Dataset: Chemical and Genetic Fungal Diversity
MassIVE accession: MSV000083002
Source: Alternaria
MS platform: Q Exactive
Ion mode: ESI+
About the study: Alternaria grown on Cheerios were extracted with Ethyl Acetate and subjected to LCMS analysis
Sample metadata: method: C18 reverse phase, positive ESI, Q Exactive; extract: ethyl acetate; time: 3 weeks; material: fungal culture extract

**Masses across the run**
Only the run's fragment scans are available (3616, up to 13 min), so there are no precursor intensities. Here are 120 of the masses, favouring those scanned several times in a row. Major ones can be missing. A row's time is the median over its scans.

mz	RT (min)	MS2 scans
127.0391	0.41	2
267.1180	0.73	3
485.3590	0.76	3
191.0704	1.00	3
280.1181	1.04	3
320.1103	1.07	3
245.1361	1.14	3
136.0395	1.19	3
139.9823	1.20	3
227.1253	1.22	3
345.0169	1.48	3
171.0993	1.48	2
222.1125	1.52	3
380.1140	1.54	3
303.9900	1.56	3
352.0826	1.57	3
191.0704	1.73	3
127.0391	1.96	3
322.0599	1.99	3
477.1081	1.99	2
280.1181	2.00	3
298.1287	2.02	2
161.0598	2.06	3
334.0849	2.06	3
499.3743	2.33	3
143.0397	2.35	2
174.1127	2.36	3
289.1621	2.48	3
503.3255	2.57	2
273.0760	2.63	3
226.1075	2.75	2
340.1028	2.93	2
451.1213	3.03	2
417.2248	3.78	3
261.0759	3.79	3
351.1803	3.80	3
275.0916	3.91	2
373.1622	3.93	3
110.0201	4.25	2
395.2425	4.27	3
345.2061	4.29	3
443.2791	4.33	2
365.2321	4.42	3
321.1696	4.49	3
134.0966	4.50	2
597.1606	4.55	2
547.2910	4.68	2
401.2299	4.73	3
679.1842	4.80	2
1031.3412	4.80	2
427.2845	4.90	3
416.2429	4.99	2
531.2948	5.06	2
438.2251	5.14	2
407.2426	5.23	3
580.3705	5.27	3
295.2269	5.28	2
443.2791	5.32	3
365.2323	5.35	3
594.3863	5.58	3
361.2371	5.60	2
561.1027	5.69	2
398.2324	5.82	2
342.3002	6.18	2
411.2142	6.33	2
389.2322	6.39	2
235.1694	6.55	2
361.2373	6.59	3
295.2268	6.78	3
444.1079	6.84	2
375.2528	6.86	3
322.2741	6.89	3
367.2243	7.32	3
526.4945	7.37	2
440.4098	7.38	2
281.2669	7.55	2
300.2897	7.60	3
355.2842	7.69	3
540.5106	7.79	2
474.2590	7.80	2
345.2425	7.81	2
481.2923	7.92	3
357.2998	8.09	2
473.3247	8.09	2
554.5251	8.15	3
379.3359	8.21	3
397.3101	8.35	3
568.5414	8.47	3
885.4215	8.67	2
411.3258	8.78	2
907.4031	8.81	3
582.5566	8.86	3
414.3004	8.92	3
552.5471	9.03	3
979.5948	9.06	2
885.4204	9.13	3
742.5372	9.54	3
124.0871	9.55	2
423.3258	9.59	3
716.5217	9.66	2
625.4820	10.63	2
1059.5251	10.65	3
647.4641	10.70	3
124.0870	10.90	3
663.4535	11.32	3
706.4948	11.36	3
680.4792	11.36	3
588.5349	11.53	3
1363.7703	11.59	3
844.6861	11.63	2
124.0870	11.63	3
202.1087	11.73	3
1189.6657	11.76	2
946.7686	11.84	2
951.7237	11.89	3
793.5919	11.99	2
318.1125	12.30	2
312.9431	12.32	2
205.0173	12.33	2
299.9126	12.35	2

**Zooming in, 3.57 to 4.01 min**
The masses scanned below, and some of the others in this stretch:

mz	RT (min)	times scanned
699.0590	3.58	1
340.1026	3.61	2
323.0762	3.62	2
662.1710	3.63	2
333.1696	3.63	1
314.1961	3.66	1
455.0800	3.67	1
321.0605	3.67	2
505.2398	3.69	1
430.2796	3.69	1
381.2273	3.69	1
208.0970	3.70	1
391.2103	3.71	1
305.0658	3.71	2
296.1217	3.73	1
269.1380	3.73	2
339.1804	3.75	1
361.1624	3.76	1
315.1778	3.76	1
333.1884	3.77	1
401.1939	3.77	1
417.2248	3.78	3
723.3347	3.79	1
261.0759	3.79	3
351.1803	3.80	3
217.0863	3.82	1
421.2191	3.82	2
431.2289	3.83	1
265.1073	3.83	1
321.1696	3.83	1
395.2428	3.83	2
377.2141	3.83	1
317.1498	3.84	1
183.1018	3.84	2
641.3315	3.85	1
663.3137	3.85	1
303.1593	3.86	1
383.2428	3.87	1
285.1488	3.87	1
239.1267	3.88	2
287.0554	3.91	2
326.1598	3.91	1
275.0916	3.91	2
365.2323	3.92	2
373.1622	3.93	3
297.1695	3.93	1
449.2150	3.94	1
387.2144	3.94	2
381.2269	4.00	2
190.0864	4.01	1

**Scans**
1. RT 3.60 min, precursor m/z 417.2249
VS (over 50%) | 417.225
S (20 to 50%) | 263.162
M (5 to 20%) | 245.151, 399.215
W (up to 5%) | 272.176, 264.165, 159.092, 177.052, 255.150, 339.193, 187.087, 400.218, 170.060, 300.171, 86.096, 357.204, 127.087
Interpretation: Ion C22H34NaO6+, likely [M+Na]+ of C22H34O6; structure open. Estimated probability 0.90.
Assigned peaks:
177.052 C8H10NaO3+
245.151 C14H22NaO2+
263.162 C14H24NaO3+
339.193 C20H28NaO3+ loss of C2H6O3
399.215 C22H32NaO5+ loss of H2O
417.225 C22H34NaO6+ (precursor)

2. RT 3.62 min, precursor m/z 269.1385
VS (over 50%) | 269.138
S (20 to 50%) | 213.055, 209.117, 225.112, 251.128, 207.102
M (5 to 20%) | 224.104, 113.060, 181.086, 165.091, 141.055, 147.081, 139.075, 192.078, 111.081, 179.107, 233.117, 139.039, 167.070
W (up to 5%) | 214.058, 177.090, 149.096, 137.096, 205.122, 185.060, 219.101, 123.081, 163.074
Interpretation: The ion is C14H21O5+. Estimated probability 1.00.
Assigned peaks:
111.081 C7H11O+
113.060 C6H9O2+
123.081 C8H11O+
137.096 C9H13O+
139.039 C7H7O3+
139.075 C8H11O2+
141.055 C7H9O3+
147.081 C10H11O+
149.096 C10H13O+
165.091 C10H13O2+
167.070 C9H11O3+
177.090 C11H13O2+ loss of C3H8O3
179.107 C11H15O2+ loss of C3H6O3
181.086 C10H13O3+ loss of C4H8O2
185.060 C12H9O2+
192.078 C11H12O3+•
205.122 C13H17O2+ loss of CH2O2 + H2O
207.102 C12H15O3+ loss of C2H6O2
209.117 C12H17O3+ loss of C2H4O2
219.101 C13H15O3+
224.104 C12H16O4+•
225.112 C12H17O4+ loss of C2H4O
233.117 C14H17O3+ loss of 2 H2O
251.128 C14H19O4+ loss of H2O
269.138 C14H21O5+ (precursor)

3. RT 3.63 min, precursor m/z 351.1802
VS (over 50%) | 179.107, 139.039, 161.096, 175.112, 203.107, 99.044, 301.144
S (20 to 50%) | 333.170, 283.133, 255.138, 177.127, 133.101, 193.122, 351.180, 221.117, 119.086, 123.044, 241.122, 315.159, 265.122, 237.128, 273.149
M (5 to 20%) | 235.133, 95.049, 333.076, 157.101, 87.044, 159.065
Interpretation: The ion is C19H27O6+. Estimated probability 0.99.
Assigned peaks:
87.044 C4H7O2+
95.049 C6H7O+
99.044 C5H7O2+
119.086 C9H11+
123.044 C7H7O2+
133.101 C10H13+
139.039 C7H7O3+
157.101 C12H13+
159.065 C7H11O4+
161.096 C11H13O+
175.112 C12H15O+
177.127 C12H17O+
179.107 C11H15O2+
193.122 C12H17O2+
203.107 C13H15O2+
221.117 C13H17O3+
235.133 C14H19O3+
237.128 C17H17O+
241.122 C16H17O2+
255.138 C17H19O2+
265.122 C18H17O2+
273.149 C17H21O3+ loss of C2H6O3
283.133 C18H19O3+
301.144 C18H21O4+
315.159 C19H23O4+ loss of 2 H2O
333.170 C19H25O5+ loss of H2O
351.180 C19H27O6+ (precursor)

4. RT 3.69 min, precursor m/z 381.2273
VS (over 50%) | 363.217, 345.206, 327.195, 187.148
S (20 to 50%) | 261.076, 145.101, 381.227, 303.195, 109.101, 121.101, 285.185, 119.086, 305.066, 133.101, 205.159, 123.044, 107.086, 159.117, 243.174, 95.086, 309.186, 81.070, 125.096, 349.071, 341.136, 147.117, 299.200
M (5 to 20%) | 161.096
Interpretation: The ion is C21H33O6+. Estimated probability 1.00.
Assigned peaks:
81.070 C6H9+
95.086 C7H11+
107.086 C8H11+
109.101 C8H13+
119.086 C9H11+
123.044 C7H7O2+
125.096 C8H13O+
133.101 C10H13+
145.101 C11H13+
147.117 C11H15+
159.117 C12H15+
161.096 C11H13O+
187.148 C14H19+
205.159 C14H21O+
243.174 C17H23O+
285.185 C19H25O2+
299.200 C20H27O2+
303.195 C19H27O3+ loss of C2H6O3
309.186 C21H25O2+
327.195 C21H27O3+ loss of 3 H2O
345.206 C21H29O4+ loss of 2 H2O
363.217 C21H31O5+ loss of H2O
381.227 C21H33O6+ (precursor)

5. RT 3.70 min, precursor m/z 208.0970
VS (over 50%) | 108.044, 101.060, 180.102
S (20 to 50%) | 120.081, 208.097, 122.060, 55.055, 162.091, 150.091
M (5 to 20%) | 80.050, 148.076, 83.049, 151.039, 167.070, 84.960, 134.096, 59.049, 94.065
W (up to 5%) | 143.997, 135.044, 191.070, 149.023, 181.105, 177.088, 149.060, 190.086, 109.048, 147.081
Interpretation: The ion is C11H14NO3+. Estimated probability 0.99.
Structure candidates, most likely first:
6% 5-[2-formyl-5-(hydroxymethyl)pyrrol-1-yl]pentanoic acid, O=Cc1ccc(CO)n1CCCCC(=O)O as [M+H-H2O]+ (in silico)
6% CC(C)C1C(=O)OCc2ccc(C=O)n21 as [M+H]+
3% CC(CC(=O)O)Cn1c(C=O)ccc1CO as [M+H-H2O]+ (in silico)
85% other
Assigned peaks:
55.055 C4H7+
59.049 C3H7O+
80.050 C5H6N+
83.049 C5H7O+
94.065 C6H8N+
101.060 C5H9O2+
108.044 C6H6NO+
120.081 C8H10N+ loss of C3H4O3
122.060 C7H8NO+ loss of C4H6O2
134.096 C9H12N+ loss of C2H2O3
135.044 C8H7O2+ loss of C3H7NO
148.076 C9H10NO+ loss of C2H4O2
150.091 C9H12NO+ loss of C2H2O2
151.039 C8H7O3+ loss of C3H7N
162.091 C10H12NO+ loss of CH2O2
167.070 C9H11O3+ loss of C2H3N
180.102 C10H14NO2+ loss of CO
191.070 C11H11O3+ loss of NH3
208.097 C11H14NO3+ (precursor)

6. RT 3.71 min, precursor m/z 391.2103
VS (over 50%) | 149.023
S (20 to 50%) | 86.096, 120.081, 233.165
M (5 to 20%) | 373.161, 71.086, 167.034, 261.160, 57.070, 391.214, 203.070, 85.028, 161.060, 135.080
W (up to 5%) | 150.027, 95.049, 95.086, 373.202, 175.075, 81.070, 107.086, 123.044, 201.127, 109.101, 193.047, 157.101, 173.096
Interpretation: Small ions: 135.080 C9H11O+, 120.081 C8H10N+, 86.096 C5H12N+, 85.028 C4H5O2+, 71.086 C5H11+, 57.070 C4H9+. Possible markers: 120.081 (phenylalanine immonium), 86.096 (leucine or isoleucine immonium).

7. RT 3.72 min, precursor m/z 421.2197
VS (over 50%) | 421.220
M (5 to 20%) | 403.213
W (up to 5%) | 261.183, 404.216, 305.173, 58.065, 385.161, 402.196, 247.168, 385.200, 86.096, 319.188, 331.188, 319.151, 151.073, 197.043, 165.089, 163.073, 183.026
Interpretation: Ion C21H34NaO7+, likely [M+Na]+ of C21H34O7; structure open.

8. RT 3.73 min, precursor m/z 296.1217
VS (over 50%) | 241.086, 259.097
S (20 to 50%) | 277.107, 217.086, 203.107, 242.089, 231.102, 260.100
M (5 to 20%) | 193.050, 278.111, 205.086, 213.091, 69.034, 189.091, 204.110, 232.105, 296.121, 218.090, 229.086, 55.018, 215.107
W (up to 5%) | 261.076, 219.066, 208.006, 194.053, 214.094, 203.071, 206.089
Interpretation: Small ions: 69.034 C4H5O+, 55.018 C3H3O+.

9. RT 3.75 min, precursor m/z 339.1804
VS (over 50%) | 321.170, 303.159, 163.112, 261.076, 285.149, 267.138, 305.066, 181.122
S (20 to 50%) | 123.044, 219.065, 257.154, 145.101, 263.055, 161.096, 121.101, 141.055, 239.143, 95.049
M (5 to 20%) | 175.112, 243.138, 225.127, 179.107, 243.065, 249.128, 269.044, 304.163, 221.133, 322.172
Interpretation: Tentative composition C18H27O6+. Estimated probability 0.78.
Assigned peaks:
95.049 C6H7O+
123.044 C7H7O2+
141.055 C7H9O3+
145.101 C11H13+
161.096 C11H13O+
163.112 C11H15O+
175.112 C12H15O+
179.107 C11H15O2+
181.122 C11H17O2+
221.133 C17H17+
225.127 C16H17O+
239.143 C17H19O+
243.138 C16H19O2+
249.128 C18H17O+
257.154 C17H21O2+
267.138 C18H19O2+
285.149 C18H21O3+ loss of 3 H2O
303.159 C18H23O4+ loss of 2 H2O
321.170 C18H25O5+ loss of H2O

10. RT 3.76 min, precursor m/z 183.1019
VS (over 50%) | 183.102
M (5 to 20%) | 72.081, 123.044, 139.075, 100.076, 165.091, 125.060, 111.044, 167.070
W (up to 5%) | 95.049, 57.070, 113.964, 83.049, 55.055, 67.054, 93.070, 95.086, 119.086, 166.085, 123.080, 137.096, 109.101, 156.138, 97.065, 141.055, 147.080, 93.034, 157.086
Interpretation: The ion is C10H15O3+. Estimated probability 0.98.
Assigned peaks:
55.055 C4H7+
57.070 C4H9+
67.054 C5H7+
83.049 C5H7O+
93.034 C6H5O+ loss of C4H10O2
93.070 C7H9+ loss of C3H6O3
95.049 C6H7O+ loss of C4H8O2
95.086 C7H11+ loss of C3H4O3
97.065 C6H9O+ loss of C4H6O2
109.101 C8H13+ loss of C2H2O3
111.044 C6H7O2+ loss of C4H8O
119.086 C9H11+ loss of CH2O2 + H2O
123.044 C7H7O2+ loss of C3H8O
123.080 C8H11O+ loss of C2H4O2
125.060 C7H9O2+ loss of C3H6O
137.096 C9H13O+ loss of CH2O2
139.075 C8H11O2+ loss of C2H4O
141.055 C7H9O3+ loss of C3H6
147.080 C10H11O+ loss of 2 H2O
157.086 C8H13O3+ loss of C2H2
165.091 C10H13O2+ loss of H2O
167.070 C9H11O3+ loss of CH4
183.102 C10H15O3+ (precursor)

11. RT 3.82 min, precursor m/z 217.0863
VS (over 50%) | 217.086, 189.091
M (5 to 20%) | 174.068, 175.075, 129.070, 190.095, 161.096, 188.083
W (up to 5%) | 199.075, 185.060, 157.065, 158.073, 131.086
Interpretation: The ion is C13H13O3+. Estimated probability 1.00.
Assigned peaks:
129.070 C10H9+ loss of C3H4O3
157.065 C11H9O+ loss of C2H4O2
161.096 C11H13O+ loss of C2O2
174.068 C11H10O2+•
175.075 C11H11O2+ loss of C2H2O
185.060 C12H9O2+ loss of CH4O
189.091 C12H13O2+ loss of CO
199.075 C13H11O2+ loss of H2O
217.086 C13H13O3+ (precursor)

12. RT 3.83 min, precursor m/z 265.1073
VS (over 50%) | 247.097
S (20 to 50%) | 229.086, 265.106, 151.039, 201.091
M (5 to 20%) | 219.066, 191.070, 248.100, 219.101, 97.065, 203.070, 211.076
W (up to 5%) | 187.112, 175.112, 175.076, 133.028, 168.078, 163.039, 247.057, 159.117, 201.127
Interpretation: Ion C14H17O5+, likely [M+H]+ of C14H16O5; structure open. Estimated probability 0.92.
Structure candidates for C14H16O5 [M+H]+, most likely first:
11% CC(=CCc1cc(C(=O)O)ccc1O)CCC(=O)O (in silico)
89% other
Assigned peaks:
97.065 C6H9O+
151.039 C8H7O3+
175.076 C11H11O2+ loss of C3H6O3
175.112 C12H15O+ loss of C2H2O4
187.112 C13H15O+ loss of CH2O4
191.070 C11H11O3+ loss of C3H6O2
201.091 C13H13O2+ loss of CH2O2 + H2O
203.070 C12H11O3+ loss of C2H6O2
211.076 C14H11O2+ loss of 3 H2O
219.066 C12H11O4+ loss of C2H6O
229.086 C14H13O3+ loss of 2 H2O
247.097 C14H15O4+ loss of H2O
265.106 C14H17O5+ (precursor)

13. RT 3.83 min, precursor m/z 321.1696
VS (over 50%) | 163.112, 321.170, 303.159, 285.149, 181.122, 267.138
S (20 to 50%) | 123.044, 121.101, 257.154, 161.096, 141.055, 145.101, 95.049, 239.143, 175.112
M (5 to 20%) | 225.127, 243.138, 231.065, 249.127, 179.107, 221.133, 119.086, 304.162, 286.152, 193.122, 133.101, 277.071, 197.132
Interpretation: The ion is C18H25O5+. Estimated probability 1.00.
Assigned peaks:
95.049 C6H7O+
119.086 C9H11+
123.044 C7H7O2+
133.101 C10H13+
141.055 C7H9O3+
145.101 C11H13+
161.096 C11H13O+
163.112 C11H15O+
175.112 C12H15O+
179.107 C11H15O2+
181.122 C11H17O2+
193.122 C12H17O2+
197.132 C15H17+
221.133 C17H17+
225.127 C16H17O+
239.143 C17H19O+
243.138 C16H19O2+ loss of C2H6O3
249.127 C18H17O+
257.154 C17H21O2+ loss of CH2O2 + H2O
267.138 C18H19O2+ loss of 3 H2O
285.149 C18H21O3+ loss of 2 H2O
303.159 C18H23O4+ loss of H2O
321.170 C18H25O5+ (precursor)

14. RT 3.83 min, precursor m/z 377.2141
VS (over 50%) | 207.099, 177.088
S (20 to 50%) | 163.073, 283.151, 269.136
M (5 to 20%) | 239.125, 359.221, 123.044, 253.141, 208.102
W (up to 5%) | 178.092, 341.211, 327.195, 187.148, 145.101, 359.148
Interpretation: Level 2: C14H28N6O6 | [M+H]+ | N(COC)(COC)c1nc(N(CO)COC)nc(N(COC)COC)n1.
Assigned peaks:
163.073 C6H7N6+
177.088 C7H9N6+
207.099 C8H11N6O+
283.151 C11H19N6O3+

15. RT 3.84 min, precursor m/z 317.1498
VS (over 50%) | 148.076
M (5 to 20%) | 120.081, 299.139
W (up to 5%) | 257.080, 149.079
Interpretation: Tentative composition C17H21N2O4+. Estimated probability 0.81.
Assigned peaks:
120.081 C8H10N+
148.076 C9H10NO+
299.139 C17H19N2O3+ loss of H2O

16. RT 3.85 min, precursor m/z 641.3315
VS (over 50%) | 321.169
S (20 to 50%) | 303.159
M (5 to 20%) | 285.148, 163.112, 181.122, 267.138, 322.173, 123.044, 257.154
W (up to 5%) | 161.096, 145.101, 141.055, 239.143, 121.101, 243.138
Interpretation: The ion is C36H49O10+. Estimated probability 0.93.
Assigned peaks:
123.044 C7H7O2+
141.055 C7H9O3+
145.101 C11H13+
161.096 C11H13O+
163.112 C11H15O+
181.122 C11H17O2+
239.143 C17H19O+
257.154 C17H21O2+
267.138 C18H19O2+
285.148 C18H21O3+
303.159 C18H23O4+
321.169 C18H25O5+

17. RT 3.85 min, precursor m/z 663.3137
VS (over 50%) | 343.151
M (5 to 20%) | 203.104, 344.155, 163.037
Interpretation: The ion is C36H48NaO10+. Estimated probability 0.92.
Assigned peaks:
163.037 C7H8NaO3+
203.104 C11H16NaO2+
343.151 C18H24NaO5+

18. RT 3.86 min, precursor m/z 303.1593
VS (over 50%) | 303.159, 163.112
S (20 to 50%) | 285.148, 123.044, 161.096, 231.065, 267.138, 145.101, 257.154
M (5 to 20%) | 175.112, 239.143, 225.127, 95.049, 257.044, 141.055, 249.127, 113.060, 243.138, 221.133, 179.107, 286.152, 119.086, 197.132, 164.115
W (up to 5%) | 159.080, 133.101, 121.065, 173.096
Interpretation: The ion is C18H23O4+. Estimated probability 1.00.
Assigned peaks:
95.049 C6H7O+
113.060 C6H9O2+
119.086 C9H11+
121.065 C8H9O+
123.044 C7H7O2+
133.101 C10H13+
141.055 C7H9O3+
145.101 C11H13+
159.080 C11H11O+
161.096 C11H13O+
163.112 C11H15O+
173.096 C12H13O+
175.112 C12H15O+
179.107 C11H15O2+
197.132 C15H17+
221.133 C17H17+
225.127 C16H17O+ loss of C2H6O3
231.065 C13H11O4+ loss of C5H12
239.143 C17H19O+ loss of CH2O2 + H2O
243.138 C16H19O2+ loss of C2H4O2
249.127 C18H17O+ loss of 3 H2O
257.154 C17H21O2+ loss of CH2O2
267.138 C18H19O2+ loss of 2 H2O
285.148 C18H21O3+ loss of H2O
303.159 C18H23O4+ (precursor)

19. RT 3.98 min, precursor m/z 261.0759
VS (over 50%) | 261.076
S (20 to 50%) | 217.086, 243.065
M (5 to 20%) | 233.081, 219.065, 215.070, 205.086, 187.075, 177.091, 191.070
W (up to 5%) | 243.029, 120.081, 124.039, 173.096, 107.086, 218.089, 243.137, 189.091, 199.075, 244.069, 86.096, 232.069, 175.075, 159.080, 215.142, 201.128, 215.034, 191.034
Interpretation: Formula only (level 4): ion C14H13O5+; adduct uncertain.
Assigned peaks:
159.080 C11H11O+
173.096 C12H13O+ loss of C2O4
175.075 C11H11O2+ loss of C3H2O3
177.091 C11H13O2+ loss of C3O3
187.075 C12H11O2+ loss of C2H2O3
189.091 C12H13O2+ loss of C2O3
191.070 C11H11O3+ loss of C3H2O2
199.075 C13H11O2+ loss of CH2O3
205.086 C12H13O3+ loss of C2O2
215.070 C13H11O3+ loss of CH2O2
217.086 C13H13O3+ loss of CO2
219.065 C12H11O4+ loss of C2H2O
233.081 C13H13O4+ loss of CO
243.065 C14H11O4+ loss of H2O
261.076 C14H13O5+ (precursor)

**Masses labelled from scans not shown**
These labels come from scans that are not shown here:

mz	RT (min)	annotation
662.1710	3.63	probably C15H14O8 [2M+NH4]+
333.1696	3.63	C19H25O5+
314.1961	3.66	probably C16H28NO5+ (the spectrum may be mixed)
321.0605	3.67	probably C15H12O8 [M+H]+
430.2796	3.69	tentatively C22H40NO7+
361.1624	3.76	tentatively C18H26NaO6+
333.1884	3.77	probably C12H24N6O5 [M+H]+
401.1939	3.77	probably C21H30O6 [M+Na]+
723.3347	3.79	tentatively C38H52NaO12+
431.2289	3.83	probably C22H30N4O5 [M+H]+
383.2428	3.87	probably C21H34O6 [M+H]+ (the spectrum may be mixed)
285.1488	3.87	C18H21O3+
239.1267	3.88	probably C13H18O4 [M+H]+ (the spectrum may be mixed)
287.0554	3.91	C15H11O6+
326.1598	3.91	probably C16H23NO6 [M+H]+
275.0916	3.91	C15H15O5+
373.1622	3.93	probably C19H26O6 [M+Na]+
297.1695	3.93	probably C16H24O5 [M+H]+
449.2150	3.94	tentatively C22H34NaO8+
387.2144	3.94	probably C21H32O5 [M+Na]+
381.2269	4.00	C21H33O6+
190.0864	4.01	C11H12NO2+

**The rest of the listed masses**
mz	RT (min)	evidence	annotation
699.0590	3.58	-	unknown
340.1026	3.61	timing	probably [M+NH4]+ of the molecule that gives 662.1710 (C15H14O8)
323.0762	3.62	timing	probably [M+H]+ of the molecule that gives 662.1710 (C15H14O8)
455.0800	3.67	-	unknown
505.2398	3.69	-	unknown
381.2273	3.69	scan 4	C21H33O6+
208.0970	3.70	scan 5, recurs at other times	C11H14NO3+ (perhaps background, or a peak's tail)
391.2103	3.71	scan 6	unknown
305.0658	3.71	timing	probably [M+H-H2O]+ of the molecule that gives 662.1710 (C15H14O8)
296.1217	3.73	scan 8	unknown
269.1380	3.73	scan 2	C14H21O5+
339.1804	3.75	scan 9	tentatively C18H27O6+
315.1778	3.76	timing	probably [M+H-H2O]+ of the molecule that gives 333.1884 (C12H24N6O5)
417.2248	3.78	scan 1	probably C22H34O6 [M+Na]+
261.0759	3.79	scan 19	C14H13O5+
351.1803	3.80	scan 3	C19H27O6+
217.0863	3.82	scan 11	C13H13O3+
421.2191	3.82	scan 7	probably C21H34O7 [M+Na]+
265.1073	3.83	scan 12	probably C14H16O5 [M+H]+
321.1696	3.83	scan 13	C18H25O5+
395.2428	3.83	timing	probably [M+H]+ of the molecule that gives 417.2248 (C22H34O6)
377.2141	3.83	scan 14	putatively COCN(CO)c1nc(N(COC)COC)nc(N(COC)COC)n1, C14H28N6O6 [M+H]+, usually a lab contaminant
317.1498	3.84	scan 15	tentatively C17H21N2O4+
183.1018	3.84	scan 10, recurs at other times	C10H15O3+ (perhaps background, or a peak's tail)
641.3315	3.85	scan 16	C36H49O10+
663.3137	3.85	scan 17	C36H48NaO10+
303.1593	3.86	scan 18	C18H23O4+
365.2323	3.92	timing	probably [M+H-H2O]+ of the molecule that gives 383.2428 (C21H34O6)

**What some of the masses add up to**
- At 3.63 min, 4 masses probably come from one molecule, C15H14O8: 662.1710 [2M+NH4]+, 323.0762 [M+H]+, 340.1026 [M+NH4]+ and 305.0658 [M+H-H2O]+.
- At 3.77 min, 2 masses probably come from one molecule, C12H24N6O5: 333.1884 [M+H]+ and 315.1778 [M+H-H2O]+.
- At 3.78 min, 2 masses probably come from one molecule, C22H34O6: 417.2248 [M+Na]+ and 395.2428 [M+H]+.
- At 3.87 min, 2 masses probably come from one molecule, C21H34O6: 383.2428 [M+H]+ and 365.2323 [M+H-H2O]+.